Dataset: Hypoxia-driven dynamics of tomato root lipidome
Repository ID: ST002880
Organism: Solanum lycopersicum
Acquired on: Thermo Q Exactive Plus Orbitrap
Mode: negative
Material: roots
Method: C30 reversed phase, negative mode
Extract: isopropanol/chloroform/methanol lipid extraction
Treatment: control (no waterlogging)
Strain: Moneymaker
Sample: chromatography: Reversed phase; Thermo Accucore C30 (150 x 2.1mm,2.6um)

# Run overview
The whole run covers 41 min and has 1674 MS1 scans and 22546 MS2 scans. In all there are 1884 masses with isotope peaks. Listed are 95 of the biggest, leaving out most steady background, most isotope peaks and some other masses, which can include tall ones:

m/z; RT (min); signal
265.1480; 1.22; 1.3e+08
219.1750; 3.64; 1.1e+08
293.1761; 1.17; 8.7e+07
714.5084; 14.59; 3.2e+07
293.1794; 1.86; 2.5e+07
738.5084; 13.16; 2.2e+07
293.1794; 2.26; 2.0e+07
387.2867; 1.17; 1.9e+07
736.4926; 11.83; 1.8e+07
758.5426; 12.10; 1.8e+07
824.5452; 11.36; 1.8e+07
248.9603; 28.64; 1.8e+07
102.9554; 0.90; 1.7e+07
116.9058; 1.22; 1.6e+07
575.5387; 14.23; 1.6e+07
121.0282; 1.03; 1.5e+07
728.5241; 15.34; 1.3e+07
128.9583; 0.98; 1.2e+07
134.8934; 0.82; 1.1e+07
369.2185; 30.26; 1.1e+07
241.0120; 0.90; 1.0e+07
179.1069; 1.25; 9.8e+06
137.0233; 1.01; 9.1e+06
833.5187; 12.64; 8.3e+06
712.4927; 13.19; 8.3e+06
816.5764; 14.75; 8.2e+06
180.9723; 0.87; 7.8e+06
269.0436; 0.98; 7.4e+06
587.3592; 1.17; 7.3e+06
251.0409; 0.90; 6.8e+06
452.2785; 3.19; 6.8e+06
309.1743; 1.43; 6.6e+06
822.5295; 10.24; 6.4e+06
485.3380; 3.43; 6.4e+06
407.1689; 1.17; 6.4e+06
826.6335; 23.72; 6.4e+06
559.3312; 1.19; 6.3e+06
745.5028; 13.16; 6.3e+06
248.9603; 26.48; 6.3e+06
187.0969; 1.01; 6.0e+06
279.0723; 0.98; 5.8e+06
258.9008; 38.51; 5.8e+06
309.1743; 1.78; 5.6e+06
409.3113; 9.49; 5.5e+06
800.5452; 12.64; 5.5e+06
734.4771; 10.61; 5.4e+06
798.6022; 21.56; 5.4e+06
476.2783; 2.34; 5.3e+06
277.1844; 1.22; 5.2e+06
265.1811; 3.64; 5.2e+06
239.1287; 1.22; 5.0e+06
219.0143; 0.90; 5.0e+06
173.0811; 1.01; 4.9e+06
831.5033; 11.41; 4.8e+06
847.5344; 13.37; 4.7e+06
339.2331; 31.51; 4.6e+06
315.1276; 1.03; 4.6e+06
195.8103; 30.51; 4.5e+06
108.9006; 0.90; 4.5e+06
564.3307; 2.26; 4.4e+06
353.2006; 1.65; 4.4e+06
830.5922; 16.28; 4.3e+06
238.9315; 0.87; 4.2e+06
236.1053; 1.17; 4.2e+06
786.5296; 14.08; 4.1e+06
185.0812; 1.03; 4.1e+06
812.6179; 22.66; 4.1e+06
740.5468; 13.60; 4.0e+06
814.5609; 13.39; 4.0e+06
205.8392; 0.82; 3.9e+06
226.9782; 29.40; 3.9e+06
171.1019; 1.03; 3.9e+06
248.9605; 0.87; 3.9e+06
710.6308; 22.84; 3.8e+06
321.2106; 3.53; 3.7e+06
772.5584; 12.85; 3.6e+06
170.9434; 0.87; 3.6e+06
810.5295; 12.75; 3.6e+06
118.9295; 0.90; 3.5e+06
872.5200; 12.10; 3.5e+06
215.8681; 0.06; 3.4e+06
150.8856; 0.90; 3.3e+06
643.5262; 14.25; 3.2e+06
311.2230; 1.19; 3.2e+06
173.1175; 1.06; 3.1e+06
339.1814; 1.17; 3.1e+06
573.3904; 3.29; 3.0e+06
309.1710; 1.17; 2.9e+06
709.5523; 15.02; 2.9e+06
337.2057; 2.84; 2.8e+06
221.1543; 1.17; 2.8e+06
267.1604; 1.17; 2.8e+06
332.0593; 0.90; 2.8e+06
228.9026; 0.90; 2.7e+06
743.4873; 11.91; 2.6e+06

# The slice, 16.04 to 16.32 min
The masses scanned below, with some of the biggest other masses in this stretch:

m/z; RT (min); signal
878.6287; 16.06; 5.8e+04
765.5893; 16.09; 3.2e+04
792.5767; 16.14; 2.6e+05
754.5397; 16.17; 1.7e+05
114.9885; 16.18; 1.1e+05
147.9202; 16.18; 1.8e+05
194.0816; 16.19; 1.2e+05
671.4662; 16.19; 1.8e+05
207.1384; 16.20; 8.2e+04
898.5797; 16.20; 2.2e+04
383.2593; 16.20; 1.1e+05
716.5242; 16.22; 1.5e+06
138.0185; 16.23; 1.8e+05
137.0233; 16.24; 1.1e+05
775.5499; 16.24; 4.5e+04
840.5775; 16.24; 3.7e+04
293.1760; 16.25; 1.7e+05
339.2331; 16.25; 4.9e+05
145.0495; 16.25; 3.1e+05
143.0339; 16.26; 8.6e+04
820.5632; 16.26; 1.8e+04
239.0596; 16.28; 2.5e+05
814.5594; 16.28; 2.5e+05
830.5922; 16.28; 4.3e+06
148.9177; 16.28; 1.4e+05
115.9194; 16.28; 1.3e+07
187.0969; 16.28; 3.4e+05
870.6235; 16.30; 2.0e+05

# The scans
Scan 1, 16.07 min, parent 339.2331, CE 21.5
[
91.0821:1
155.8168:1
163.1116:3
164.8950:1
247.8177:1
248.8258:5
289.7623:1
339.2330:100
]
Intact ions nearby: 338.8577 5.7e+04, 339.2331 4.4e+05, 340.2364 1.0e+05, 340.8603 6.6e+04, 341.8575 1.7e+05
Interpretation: Composition C23H31O2-; not identified further.

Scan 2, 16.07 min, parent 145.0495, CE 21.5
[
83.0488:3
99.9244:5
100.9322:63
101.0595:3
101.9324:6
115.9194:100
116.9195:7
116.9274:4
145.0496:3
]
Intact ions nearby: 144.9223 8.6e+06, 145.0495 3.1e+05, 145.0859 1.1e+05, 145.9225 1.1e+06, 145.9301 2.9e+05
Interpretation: Likely inorganic or metal-containing ion. Estimated probability 0.80. The spectrum may be mixed.

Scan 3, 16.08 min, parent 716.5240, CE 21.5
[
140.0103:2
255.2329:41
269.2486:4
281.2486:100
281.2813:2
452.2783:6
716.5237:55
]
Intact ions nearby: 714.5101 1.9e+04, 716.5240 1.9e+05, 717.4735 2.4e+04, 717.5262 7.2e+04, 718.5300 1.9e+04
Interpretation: [M-H]- of PE 16:0_18:1, C39H76NO8P (rule-based lipid annotation).
Fragment ions: 716.5237 precursor | 452.2783 C21H43NO7P- | 281.2486 C18H33O2- | 255.2329 C16H31O2-

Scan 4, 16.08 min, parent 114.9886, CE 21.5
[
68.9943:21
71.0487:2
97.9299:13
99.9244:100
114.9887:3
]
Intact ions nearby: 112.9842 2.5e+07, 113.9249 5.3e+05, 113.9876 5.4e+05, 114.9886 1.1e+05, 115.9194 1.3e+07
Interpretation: Likely inorganic or metal-containing ion. A better scan would help confirm this. Estimated probability 0.78. The spectrum may be mixed.

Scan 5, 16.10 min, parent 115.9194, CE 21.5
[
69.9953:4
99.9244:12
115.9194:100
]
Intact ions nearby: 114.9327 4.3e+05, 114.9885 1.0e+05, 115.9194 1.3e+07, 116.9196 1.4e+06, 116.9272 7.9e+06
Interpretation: Likely inorganic or metal-containing ion. A better scan would help confirm this. Estimated probability 0.78.

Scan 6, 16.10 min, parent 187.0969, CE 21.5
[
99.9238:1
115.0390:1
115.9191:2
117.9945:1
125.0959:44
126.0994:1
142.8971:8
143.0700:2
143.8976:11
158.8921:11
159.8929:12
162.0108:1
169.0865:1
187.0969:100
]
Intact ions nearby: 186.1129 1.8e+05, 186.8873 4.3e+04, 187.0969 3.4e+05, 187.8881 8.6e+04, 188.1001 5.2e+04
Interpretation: Likely inorganic or metal-containing ion. A better scan would help confirm this. Estimated probability 0.78.

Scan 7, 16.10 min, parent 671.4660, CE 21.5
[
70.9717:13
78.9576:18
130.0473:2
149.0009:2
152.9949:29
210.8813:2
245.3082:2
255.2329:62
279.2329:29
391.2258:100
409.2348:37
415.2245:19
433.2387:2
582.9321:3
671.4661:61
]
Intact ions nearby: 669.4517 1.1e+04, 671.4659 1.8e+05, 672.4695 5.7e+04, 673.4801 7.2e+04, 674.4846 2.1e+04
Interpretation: Level 3: PA 16:0_18:2 | C37H69O8P | [M-H]-.
Fragment ions: 671.4661 precursor | 415.2245 C21H36O6P- | 409.2348 C19H38O7P- | 391.2258 C19H36O6P- | 279.2329 C18H31O2- | 255.2329 C16H31O2- | 152.9949 C3H6O5P-

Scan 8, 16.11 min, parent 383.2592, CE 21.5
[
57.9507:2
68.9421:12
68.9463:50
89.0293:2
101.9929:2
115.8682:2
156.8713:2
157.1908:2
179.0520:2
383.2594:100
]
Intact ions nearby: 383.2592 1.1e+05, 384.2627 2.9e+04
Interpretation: Tentative composition C25H35O3-. A better scan would help confirm this.

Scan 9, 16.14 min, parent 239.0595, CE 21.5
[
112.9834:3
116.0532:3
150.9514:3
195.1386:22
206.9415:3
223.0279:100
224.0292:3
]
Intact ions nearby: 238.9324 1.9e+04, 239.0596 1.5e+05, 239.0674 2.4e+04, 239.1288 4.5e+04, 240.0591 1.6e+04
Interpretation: Candidate ion formulas, none certain: C8H15O6S- 0.43.

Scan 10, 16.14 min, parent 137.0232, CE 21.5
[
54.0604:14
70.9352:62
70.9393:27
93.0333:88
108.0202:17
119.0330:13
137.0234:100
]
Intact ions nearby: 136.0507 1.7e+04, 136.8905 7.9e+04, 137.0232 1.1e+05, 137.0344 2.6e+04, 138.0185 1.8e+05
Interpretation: Likely inorganic or metal-containing ion. A better scan would help confirm this. Estimated probability 0.78.

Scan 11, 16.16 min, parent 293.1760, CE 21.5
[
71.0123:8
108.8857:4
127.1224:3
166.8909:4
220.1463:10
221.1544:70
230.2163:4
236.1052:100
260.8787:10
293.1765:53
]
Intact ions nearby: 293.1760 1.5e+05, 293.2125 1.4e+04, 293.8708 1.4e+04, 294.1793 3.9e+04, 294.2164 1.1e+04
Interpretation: C17H25O4-; most likely C17H26O4 as [M-H]-. No structure assigned. Estimated probability 0.99.
Fragment ions: 293.1765 precursor | 236.1052 C13H16O4-• | 221.1544 C14H21O2- (C3H4O2 lost)
Structure candidates for C17H26O4 [M-H]-, most likely first: CC(C)(C)C1=CC(O)(CCC(=O)O)C=C(C(C)(C)C)C1=O 0.37 | CCOC(=O)C1=CC(O)(C(C)(C)C)C(=O)C(C(C)(C)C)=C1 0.04 | (3,5-ditert-butyl-4-hydroxyphenyl) 3-hydroxypropanoate, CC(C)(C)c1cc(OC(=O)CCO)cc(C(C)(C)C)c1O 0.04 | none of these 0.55

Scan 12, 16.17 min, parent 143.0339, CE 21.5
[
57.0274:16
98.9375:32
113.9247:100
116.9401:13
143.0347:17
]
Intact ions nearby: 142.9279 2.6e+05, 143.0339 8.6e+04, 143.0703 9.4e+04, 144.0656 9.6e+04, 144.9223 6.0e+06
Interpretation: Likely inorganic or metal-containing ion. A better scan would help confirm this. Estimated probability 0.78. The spectrum may be mixed.

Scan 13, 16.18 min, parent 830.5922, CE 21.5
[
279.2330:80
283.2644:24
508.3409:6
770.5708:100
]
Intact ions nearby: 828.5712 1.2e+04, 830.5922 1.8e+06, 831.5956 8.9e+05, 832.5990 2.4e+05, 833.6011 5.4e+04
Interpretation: Level 3: PC 18:0_18:2 | C44H84NO8P | [M+HCOO]-.
Fragment ions: 770.5708 C43H81NO8P- (C2H4O2 lost) | 508.3409 C25H51NO7P- | 283.2644 C18H35O2- | 279.2330 C18H31O2-

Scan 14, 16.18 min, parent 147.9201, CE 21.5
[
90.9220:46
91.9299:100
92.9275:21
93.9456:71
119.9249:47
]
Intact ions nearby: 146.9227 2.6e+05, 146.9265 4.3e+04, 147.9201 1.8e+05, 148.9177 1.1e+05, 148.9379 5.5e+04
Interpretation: Likely inorganic or metal-containing ion. Estimated probability 0.80.

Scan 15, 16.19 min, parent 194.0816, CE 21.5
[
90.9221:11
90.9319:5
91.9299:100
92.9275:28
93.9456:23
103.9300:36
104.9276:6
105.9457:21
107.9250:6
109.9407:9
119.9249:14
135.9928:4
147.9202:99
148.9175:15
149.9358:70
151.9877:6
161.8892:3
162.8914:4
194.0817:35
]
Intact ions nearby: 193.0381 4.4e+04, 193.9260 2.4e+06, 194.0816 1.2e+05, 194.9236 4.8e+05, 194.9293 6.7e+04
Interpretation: Likely inorganic or metal-containing ion. Estimated probability 0.80. The spectrum may be mixed.

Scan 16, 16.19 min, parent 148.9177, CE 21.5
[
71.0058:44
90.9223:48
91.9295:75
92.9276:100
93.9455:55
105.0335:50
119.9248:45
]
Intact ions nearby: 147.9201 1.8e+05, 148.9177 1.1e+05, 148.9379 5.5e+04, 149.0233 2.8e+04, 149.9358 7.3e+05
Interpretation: Likely inorganic or metal-containing ion. Estimated probability 0.80.

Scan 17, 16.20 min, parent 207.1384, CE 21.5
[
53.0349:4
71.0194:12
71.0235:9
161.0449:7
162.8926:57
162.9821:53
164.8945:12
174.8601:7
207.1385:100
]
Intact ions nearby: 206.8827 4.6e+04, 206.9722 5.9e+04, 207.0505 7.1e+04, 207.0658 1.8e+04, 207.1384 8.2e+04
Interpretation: Likely inorganic or metal-containing ion. Estimated probability 0.80. The spectrum may be mixed.

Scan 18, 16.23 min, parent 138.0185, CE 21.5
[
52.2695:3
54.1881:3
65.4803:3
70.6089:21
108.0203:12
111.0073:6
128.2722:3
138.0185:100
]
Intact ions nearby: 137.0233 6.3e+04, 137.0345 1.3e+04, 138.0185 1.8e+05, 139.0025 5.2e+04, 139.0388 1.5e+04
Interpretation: Likely inorganic or metal-containing ion. A better scan would help confirm this. Estimated probability 0.78.

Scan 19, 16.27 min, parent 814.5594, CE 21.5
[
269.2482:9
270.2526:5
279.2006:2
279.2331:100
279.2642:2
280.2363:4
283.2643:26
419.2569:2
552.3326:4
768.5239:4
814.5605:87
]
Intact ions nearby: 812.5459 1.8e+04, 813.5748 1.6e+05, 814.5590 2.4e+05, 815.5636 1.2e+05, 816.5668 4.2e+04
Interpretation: Composition C42H82NNaO10P-; not identified further. Another ion of the same compound would help confirm this. Estimated probability 0.95.
Fragment ions: 814.5605 precursor | 283.2643 C18H35O2- | 279.2331 C18H31O2- | 269.2482 C17H33O2-

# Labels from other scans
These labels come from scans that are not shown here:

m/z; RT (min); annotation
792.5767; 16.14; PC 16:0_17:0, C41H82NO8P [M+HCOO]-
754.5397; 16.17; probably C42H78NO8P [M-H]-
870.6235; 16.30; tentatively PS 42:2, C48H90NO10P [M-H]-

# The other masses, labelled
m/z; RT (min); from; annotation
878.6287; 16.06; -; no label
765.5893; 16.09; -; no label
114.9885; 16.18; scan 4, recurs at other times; probably an inorganic or metal-containing ion (perhaps background, or a peak's tail)
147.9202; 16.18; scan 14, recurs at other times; probably an inorganic or metal-containing ion (perhaps background, or a peak's tail)
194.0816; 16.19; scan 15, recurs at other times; probably an inorganic or metal-containing ion (perhaps background, or a peak's tail)
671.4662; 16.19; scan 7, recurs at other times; PA 16:0_18:2, C37H69O8P [M-H]- (perhaps background, or a peak's tail)
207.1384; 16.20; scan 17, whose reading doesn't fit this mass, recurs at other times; no label (perhaps background, or a peak's tail)
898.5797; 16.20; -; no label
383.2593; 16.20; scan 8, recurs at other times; tentatively C25H35O3- (perhaps background, or a peak's tail)
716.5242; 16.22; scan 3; PE 16:0_18:1, C39H76NO8P [M-H]-
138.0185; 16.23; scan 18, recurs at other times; probably an inorganic or metal-containing ion (perhaps background, or a peak's tail)
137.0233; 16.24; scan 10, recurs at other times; probably an inorganic or metal-containing ion (perhaps background, or a peak's tail)
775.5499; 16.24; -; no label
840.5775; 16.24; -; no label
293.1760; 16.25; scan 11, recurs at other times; probably C17H26O4 [M-H]- (perhaps background, or a peak's tail)
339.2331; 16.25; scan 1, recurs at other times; probably C23H31O2- (perhaps background, or a peak's tail)
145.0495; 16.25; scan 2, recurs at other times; probably an inorganic or metal-containing ion (perhaps background, or a peak's tail)
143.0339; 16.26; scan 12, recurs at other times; probably an inorganic or metal-containing ion (perhaps background, or a peak's tail)
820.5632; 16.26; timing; probably [M+Cl]- of the molecule that gives 830.5922 (PC 18:0_18:2)
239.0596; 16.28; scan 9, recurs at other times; no label (perhaps background, or a peak's tail)
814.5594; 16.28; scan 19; probably C42H82NNaO10P-
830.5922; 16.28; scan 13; PC 18:0_18:2, C44H84NO8P [M+HCOO]-
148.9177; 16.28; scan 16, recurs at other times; probably an inorganic or metal-containing ion (perhaps background, or a peak's tail)
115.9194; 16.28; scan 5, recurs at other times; probably an inorganic or metal-containing ion (perhaps background, or a peak's tail)
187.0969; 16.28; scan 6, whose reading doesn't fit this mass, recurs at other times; no label (perhaps background, or a peak's tail)

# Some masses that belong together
- At 16.28 min, 2 masses probably come from one molecule, PC 18:0_18:2 (C44H84NO8P): 830.5922 [M+HCOO]- and 820.5632 [M+Cl]-.